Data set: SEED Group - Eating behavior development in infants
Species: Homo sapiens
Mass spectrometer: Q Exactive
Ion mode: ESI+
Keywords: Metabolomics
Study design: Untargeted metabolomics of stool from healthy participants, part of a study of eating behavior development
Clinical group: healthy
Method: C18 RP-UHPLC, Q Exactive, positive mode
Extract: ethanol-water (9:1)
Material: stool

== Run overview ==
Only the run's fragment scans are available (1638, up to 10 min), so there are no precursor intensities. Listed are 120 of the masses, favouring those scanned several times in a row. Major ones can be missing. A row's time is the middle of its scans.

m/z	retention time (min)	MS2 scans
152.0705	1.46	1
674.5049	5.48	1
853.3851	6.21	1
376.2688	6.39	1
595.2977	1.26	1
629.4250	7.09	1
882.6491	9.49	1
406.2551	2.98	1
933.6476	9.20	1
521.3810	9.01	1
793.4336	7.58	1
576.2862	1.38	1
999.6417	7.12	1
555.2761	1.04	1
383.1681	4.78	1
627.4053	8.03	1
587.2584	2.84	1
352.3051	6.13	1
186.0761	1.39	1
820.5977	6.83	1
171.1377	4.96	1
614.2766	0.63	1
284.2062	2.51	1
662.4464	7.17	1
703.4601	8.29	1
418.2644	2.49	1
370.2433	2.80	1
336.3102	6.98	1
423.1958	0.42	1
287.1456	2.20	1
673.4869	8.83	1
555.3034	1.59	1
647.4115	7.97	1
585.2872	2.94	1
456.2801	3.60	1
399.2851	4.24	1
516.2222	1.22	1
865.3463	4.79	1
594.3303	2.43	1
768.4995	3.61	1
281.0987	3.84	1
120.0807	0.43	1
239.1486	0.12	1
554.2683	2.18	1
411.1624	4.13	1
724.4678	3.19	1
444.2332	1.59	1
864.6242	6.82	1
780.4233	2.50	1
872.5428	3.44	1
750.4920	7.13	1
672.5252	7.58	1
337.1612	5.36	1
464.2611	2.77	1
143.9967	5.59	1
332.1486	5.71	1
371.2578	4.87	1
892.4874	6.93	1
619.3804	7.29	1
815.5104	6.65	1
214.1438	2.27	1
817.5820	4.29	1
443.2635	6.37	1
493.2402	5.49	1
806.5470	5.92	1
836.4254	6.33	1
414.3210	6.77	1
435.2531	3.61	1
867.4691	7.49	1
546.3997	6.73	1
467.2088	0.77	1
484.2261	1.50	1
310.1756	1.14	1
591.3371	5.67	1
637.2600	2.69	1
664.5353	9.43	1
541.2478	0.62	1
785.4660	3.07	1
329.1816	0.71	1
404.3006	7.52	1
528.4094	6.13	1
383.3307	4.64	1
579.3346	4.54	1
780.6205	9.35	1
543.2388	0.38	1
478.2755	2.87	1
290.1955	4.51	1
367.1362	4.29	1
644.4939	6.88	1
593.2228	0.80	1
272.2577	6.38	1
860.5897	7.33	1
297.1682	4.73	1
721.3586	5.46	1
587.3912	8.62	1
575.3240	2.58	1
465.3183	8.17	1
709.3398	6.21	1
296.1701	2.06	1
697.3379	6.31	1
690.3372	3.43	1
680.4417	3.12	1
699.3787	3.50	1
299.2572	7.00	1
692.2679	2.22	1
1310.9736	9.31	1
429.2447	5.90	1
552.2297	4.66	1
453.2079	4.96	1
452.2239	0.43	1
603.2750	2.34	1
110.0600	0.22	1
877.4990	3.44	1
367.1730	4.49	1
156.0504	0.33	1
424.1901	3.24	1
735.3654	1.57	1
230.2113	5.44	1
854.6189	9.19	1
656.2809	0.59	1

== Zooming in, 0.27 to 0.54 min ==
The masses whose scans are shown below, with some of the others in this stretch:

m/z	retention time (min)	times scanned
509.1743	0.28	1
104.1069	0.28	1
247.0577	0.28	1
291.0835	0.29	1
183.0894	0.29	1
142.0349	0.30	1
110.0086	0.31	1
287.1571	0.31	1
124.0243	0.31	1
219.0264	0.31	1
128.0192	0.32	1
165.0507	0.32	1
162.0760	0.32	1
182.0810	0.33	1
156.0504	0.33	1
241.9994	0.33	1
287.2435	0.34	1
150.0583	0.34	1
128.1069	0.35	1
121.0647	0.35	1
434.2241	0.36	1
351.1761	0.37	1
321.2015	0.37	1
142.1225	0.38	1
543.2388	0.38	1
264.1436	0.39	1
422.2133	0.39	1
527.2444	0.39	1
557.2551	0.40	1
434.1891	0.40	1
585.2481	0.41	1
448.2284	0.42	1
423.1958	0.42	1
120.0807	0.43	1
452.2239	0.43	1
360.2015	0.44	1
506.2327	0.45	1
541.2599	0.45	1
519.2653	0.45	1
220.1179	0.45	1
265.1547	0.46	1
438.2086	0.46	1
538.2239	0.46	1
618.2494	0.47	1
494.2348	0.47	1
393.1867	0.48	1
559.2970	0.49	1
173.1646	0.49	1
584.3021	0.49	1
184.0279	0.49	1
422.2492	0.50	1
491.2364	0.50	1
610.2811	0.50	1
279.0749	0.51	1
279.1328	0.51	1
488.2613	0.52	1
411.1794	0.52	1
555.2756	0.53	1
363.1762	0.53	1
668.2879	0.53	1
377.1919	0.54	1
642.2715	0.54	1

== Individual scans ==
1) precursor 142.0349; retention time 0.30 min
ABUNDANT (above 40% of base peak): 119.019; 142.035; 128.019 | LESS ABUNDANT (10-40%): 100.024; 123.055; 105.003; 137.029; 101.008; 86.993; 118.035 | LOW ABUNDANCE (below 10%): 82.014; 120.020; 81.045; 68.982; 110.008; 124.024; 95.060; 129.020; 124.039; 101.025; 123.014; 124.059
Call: Neutral losses: C2H2O to 100.024.

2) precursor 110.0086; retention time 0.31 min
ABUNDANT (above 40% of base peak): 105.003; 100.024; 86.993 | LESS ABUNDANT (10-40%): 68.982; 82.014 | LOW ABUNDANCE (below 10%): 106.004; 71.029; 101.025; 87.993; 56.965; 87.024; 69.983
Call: Probably not a sample metabolite as such: magnesium adduct ion, MgC3H4NO2+.

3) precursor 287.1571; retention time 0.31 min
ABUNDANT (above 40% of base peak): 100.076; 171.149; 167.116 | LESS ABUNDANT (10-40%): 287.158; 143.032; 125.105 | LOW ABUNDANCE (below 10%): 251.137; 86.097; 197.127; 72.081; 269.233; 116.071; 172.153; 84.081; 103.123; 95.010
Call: Neutral losses: C6H10O5 to 125.105. Low-mass fragments fit 171.149 C9H19N2O+, 100.076 C5H10NO+, 86.097 C5H12N+.

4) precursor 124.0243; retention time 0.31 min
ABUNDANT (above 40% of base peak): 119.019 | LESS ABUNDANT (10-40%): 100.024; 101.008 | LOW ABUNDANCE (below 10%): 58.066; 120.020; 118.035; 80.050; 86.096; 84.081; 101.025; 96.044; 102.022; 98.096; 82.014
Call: Probably not a sample metabolite as such: magnesium adduct ion, MgC4H6NO2+.

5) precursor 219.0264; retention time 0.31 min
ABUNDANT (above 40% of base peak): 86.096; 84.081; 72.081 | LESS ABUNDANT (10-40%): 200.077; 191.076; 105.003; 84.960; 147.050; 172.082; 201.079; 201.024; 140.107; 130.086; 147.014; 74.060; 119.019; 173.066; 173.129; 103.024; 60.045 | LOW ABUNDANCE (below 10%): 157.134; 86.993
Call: Low-mass fragments fit 74.060 C3H8NO+, 60.045 C2H6NO+.

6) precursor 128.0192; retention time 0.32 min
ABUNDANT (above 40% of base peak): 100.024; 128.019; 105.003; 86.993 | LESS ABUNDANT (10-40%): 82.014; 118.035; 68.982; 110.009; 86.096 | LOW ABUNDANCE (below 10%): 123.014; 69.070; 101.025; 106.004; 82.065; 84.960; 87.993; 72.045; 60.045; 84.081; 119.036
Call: Probably not a sample metabolite as such: magnesium adduct ion, MgC3H6NO3+.

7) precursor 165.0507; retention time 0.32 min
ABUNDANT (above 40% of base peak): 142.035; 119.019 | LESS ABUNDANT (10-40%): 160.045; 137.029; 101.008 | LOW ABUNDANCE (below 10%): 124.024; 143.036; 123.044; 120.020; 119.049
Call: Probably not a sample metabolite as such: magnesium adduct ion, MgC6H9N2O2+.

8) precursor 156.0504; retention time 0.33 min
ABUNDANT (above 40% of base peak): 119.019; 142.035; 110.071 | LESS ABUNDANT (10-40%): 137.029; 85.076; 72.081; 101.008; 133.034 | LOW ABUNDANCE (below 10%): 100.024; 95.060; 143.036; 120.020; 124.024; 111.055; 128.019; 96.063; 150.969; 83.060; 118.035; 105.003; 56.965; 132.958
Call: Probably not a sample metabolite as such: magnesium adduct ion, MgC5H10NO3+.

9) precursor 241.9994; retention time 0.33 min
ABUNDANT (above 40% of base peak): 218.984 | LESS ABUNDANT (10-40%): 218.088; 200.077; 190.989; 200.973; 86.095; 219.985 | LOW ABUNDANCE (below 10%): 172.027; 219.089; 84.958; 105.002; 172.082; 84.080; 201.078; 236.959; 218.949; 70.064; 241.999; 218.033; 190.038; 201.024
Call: Likely inorganic or metal-containing ion. This scan alone may not settle the call.

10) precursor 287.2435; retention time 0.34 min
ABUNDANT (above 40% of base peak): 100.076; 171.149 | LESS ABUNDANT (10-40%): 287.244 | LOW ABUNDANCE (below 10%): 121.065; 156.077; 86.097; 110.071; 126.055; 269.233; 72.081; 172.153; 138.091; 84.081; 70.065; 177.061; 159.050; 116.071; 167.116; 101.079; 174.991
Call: Likely N1,N12-Diacetylspermine, CC(=O)NCCCNCCCCNCCCNC(C)=O (C14H30N4O2, [M+H]+).
Structure candidates for C14H30N4O2 [M+H]+, most likely first: 0.71 N1,N12-Diacetylspermine, CC(=O)NCCCNCCCCNCCCNC(C)=O; 0.29 none of these
Peak assignments: 287.244 precursor; 171.149 C9H19N2O+ (piece *CCCCNCCCNC(C)=O); 156.077 C6H10N3O2+; 121.065 C8H9O+; 100.076 C5H10NO+ (piece *CCCNC(C)=O); 86.097 C5H12N+

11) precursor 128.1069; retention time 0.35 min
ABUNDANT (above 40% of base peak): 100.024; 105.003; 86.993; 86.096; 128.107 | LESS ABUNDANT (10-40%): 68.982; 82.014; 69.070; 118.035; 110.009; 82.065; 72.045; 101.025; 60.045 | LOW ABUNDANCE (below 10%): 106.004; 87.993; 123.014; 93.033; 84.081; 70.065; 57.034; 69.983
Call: Tentative composition C7H14NO+. Much of the strong signal is not assigned to this ion.

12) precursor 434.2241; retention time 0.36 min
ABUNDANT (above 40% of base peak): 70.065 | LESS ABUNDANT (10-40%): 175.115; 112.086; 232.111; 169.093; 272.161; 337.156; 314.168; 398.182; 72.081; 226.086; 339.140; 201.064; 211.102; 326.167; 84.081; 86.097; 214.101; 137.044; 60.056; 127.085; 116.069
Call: Ion C17H32N5O8+, likely [M+H]+ of C17H31N5O8; structure open. This scan alone may not settle the call.
Peak assignments: 326.167 C10H24N5O7+; 314.168 C9H24N5O7+; 272.161 C12H22N3O4+; 226.086 C14H12NO2+; 137.044 C4H9O5+; 86.097 C5H12N+; 84.081 C5H10N+; 72.081 C4H10N+; 70.065 C4H8N+

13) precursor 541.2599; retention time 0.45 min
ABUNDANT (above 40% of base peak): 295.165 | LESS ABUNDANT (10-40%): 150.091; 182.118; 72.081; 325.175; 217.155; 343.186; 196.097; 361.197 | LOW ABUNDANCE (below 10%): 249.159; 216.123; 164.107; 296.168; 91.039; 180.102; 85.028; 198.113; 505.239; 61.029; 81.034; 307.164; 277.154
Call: Neutral losses: C6H12O6 to 361.197, C12H20O10 to 217.155. Low-mass fragments fit 164.107 C10H14NO+, 150.091 C9H12NO+, 91.039 C3H7O3+, 85.028 C4H5O2+, 72.081 C4H10N+.

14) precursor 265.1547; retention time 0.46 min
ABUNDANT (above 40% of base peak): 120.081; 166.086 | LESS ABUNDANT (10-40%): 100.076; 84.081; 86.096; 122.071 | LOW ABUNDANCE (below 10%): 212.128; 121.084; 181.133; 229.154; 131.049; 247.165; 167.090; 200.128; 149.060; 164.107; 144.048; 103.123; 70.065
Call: [M+H]+ of C14H20N2O3; a weak lead is 2-(5-aminopentanoylamino)-3-phenylpropanoic acid, NCCCCC(=O)NC(Cc1ccccc1)C(=O)O or something close to it.
Structure candidates for C14H20N2O3 [M+H]+, most likely first: 0.24 2-(5-aminopentanoylamino)-3-phenylpropanoic acid, NCCCCC(=O)NC(Cc1ccccc1)C(=O)O; 0.11 2-(4-aminopentanoylamino)-3-phenylpropanoic acid, CC(N)CCC(=O)NC(Cc1ccccc1)C(=O)O; 0.04 2-[(4-amino-2-methylbutanoyl)amino]-3-phenylpropanoic acid, CC(CCN)C(=O)NC(Cc1ccccc1)C(=O)O; 0.61 none of these
Peak assignments: 212.128 C11H18NO3+; 166.086 C9H12NO2+; 120.081 C8H10N+; 100.076 C5H10NO+; 86.096 C5H12N+; 84.081 C5H10N+

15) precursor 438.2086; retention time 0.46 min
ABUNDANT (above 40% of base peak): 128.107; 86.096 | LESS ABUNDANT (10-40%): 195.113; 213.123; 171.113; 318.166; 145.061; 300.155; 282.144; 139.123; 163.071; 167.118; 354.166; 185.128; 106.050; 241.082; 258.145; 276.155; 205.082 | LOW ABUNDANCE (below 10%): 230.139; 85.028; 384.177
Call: Ion C17H32N3O10+, likely [M+H]+ of C17H31N3O10; structure open. This scan alone may not settle the call.
Peak assignments: 384.177 C17H26N3O7+; 354.166 C16H24N3O6+; 318.166 C13H24N3O6+; 300.155 C13H22N3O5+; 276.155 C11H22N3O5+; 258.145 C11H20N3O4+; 230.139 C11H20NO4+; 213.123 C10H17N2O3+; 205.082 C7H13N2O5+; 195.113 C10H15N2O2+; 185.128 C9H17N2O2+; 171.113 C8H15N2O2+; 167.118 C9H15N2O+; 163.071 C5H11N2O4+; 145.061 C5H9N2O3+; 139.123 C8H15N2+; 128.107 C7H14NO+; 106.050 C3H8NO3+; 86.096 C5H12N+; 85.028 C4H5O2+

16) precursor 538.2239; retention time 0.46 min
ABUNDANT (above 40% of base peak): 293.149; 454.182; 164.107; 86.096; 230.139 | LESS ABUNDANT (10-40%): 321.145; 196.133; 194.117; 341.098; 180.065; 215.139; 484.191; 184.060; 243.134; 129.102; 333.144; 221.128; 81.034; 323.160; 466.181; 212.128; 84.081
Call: Low-mass fragments fit 164.107 C10H14NO+, 129.102 C6H13N2O+, 86.096 C5H12N+, 84.081 C5H10N+, 81.034 C5H5O+. Often a marker: 86.096 (leucine or isoleucine immonium); isomers are possible.

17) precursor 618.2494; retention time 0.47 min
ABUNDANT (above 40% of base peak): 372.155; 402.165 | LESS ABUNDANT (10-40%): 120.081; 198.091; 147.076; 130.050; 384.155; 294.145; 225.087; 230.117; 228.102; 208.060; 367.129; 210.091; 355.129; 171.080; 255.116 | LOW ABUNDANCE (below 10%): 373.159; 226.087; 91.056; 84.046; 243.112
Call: Tentative composition C26H40N3O14+.
Peak assignments: 294.145 C14H20N3O4+; 243.112 C14H15N2O2+; 230.117 C14H16NO2+; 228.102 C14H14NO2+; 226.087 C14H12NO2+; 225.087 C10H13N2O4+; 210.091 C14H12NO+; 208.060 C10H10NO4+; 198.091 C13H12NO+; 171.080 C12H11O+; 147.076 C5H11N2O3+; 130.050 C5H8NO3+; 120.081 C8H10N+

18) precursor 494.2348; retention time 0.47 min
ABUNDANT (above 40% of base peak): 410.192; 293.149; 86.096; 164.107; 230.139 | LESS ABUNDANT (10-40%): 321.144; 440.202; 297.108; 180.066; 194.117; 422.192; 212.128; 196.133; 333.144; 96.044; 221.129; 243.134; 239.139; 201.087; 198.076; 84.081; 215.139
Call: Tentative composition C20H36N3O11+.
Peak assignments: 440.202 C20H30N3O8+; 422.192 C20H28N3O7+; 410.192 C19H28N3O7+; 333.144 C17H21N2O5+; 243.134 C11H19N2O4+; 239.139 C12H19N2O3+; 230.139 C11H20NO4+; 221.129 C12H17N2O2+; 215.139 C10H19N2O3+; 212.128 C11H18NO3+; 201.087 C8H13N2O4+; 198.076 C9H12NO4+; 196.133 C11H18NO2+; 194.117 C11H16NO2+; 180.066 C9H10NO3+; 164.107 C10H14NO+; 96.044 C5H6NO+; 86.096 C5H12N+; 84.081 C5H10N+

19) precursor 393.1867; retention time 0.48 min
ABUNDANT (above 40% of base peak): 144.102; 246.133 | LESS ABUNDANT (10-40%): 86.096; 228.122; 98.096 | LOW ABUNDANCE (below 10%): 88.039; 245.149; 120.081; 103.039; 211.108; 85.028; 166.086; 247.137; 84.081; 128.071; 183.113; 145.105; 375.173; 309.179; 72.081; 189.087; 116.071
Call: Tentative composition C16H29N2O9+.
Peak assignments: 246.133 C11H20NO5+; 245.149 C11H21N2O4+; 228.122 C11H18NO4+; 211.108 C10H15N2O3+; 166.086 C9H12NO2+; 144.102 C7H14NO2+; 120.081 C8H10N+; 103.039 C4H7O3+; 98.096 C6H12N+; 88.039 C3H6NO2+; 86.096 C5H12N+; 85.028 C4H5O2+

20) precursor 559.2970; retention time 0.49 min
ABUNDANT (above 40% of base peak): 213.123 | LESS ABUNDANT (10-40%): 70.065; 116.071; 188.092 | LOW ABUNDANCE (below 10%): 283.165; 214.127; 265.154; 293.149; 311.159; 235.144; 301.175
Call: Low-mass fragments fit 116.071 C5H10NO2+, 70.065 C4H8N+. Often a marker: 70.065 (proline immonium); isomers are possible.

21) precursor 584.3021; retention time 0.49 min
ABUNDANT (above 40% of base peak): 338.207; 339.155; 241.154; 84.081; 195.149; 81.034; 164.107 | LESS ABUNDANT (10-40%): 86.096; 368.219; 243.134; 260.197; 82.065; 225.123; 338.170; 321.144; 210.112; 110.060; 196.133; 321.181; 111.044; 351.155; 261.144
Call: Neutral losses: C12H20O10 to 260.197. Low-mass fragments fit 164.107 C10H14NO+, 111.044 C6H7O2+, 110.060 C6H8NO+, 86.096 C5H12N+, 84.081 C5H10N+, 82.065 C5H8N+, 81.034 C5H5O+. Often a marker: 86.096 (leucine or isoleucine immonium), 84.081 (lysine or pipecolate immonium); isomers are possible.

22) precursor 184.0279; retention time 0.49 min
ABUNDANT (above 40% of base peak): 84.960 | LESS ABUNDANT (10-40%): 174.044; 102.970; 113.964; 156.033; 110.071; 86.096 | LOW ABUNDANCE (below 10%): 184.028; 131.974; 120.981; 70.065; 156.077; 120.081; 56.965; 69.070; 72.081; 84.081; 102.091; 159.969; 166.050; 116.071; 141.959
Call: Likely inorganic or metal-containing ion.

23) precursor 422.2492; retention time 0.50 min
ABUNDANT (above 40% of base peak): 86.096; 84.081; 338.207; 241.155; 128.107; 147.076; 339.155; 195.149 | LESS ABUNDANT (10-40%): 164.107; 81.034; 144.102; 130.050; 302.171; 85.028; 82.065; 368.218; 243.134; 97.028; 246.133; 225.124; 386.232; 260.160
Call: Ion C18H36N3O8+, likely [M+H]+ of C18H35N3O8; structure open. Class: Carboxylic acids and derivatives.
Peak assignments: 368.218 C18H30N3O5+; 338.207 C17H28N3O4+; 302.171 C13H24N3O5+; 260.160 C11H22N3O4+; 246.133 C11H20NO5+; 243.134 C11H19N2O4+; 241.155 C12H21N2O3+; 225.124 C11H17N2O3+; 195.149 C11H19N2O+; 164.107 C10H14NO+; 147.076 C5H11N2O3+; 144.102 C7H14NO2+; 130.050 C5H8NO3+; 128.107 C7H14NO+; 97.028 C5H5O2+; 86.096 C5H12N+; 85.028 C4H5O2+; 84.081 C5H10N+; 82.065 C5H8N+; 81.034 C5H5O+

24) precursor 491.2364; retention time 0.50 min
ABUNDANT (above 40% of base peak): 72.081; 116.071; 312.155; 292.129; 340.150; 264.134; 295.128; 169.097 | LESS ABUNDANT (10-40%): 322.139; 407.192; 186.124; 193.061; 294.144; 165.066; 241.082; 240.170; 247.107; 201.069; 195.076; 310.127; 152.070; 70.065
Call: Low-mass fragments fit 169.097 C8H13N2O2+, 152.070 C8H10NO2+, 116.071 C5H10NO2+, 72.081 C4H10N+, 70.065 C4H8N+. Often a marker: 70.065 (proline immonium); isomers are possible.

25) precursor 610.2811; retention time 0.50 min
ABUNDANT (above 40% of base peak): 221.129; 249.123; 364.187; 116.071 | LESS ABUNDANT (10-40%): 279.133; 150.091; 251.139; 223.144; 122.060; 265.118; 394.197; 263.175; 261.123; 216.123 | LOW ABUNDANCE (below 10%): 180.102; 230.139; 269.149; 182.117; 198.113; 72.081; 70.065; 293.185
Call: Low-mass fragments fit 150.091 C9H12NO+, 122.060 C7H8NO+, 116.071 C5H10NO2+, 72.081 C4H10N+, 70.065 C4H8N+. Formula candidates: C25H44N3O14+ 0.16.

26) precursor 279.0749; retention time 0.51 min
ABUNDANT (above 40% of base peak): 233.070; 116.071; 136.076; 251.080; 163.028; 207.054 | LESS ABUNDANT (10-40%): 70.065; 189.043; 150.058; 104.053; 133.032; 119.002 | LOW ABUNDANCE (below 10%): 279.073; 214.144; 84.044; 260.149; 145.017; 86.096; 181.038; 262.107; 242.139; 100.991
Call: Neutral losses: CO to 251.080, CH2O2 to 233.070. Low-mass fragments fit 136.076 C8H10NO+, 116.071 C5H10NO2+, 86.096 C5H12N+, 84.044 C4H6NO+, 70.065 C4H8N+. Often a marker: 136.076 (tyrosine immonium), 70.065 (proline immonium); isomers are possible.

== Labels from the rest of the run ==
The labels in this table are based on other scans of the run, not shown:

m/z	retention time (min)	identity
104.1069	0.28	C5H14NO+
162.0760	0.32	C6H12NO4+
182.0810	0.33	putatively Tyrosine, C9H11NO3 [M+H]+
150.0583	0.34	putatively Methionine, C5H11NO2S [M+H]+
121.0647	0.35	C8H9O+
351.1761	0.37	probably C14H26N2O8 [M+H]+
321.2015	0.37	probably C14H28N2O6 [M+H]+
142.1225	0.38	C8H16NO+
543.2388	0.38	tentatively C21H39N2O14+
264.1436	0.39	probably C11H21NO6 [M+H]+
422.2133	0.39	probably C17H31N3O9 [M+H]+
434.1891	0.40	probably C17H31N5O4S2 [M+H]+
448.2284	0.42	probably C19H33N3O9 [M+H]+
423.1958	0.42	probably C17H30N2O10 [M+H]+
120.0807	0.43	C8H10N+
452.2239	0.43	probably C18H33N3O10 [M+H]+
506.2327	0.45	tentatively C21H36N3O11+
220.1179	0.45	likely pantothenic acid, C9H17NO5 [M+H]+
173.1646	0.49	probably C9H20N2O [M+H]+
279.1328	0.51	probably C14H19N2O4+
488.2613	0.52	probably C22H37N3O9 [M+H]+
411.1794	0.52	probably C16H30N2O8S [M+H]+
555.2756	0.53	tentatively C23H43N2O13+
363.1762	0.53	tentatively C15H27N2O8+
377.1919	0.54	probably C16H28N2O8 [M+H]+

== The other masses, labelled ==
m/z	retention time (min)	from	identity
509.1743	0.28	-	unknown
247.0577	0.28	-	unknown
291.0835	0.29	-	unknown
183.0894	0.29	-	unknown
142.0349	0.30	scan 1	unknown
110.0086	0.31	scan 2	probably a magnesium adduct ion
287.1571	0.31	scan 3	unknown
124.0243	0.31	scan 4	probably a magnesium adduct ion
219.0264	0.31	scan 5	unknown
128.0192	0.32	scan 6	probably a magnesium adduct ion
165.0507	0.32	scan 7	probably a magnesium adduct ion
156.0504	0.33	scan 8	probably a magnesium adduct ion
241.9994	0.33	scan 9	probably an inorganic or metal-containing ion
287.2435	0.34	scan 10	likely N1,N12-Diacetylspermine, C14H30N4O2 [M+H]+
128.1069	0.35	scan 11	tentatively C7H14NO+ (the spectrum may be mixed)
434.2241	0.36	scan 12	probably C17H31N5O8 [M+H]+
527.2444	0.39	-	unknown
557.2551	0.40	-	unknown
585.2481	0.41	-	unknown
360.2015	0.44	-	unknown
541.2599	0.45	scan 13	unknown
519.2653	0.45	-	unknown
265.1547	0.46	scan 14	tentatively 2-(5-aminopentanoylamino)-3-phenylpropanoic acid or an isomer, C14H20N2O3 [M+H]+
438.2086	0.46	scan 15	probably C17H31N3O10 [M+H]+
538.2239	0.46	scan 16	unknown
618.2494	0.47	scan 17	tentatively C26H40N3O14+
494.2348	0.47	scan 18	tentatively C20H36N3O11+
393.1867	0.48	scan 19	tentatively C16H29N2O9+
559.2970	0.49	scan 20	unknown
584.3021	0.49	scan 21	unknown
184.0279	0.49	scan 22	probably an inorganic or metal-containing ion
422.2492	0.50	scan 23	probably C18H35N3O8 [M+H]+
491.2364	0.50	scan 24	unknown
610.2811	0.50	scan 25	unknown
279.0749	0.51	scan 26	unknown
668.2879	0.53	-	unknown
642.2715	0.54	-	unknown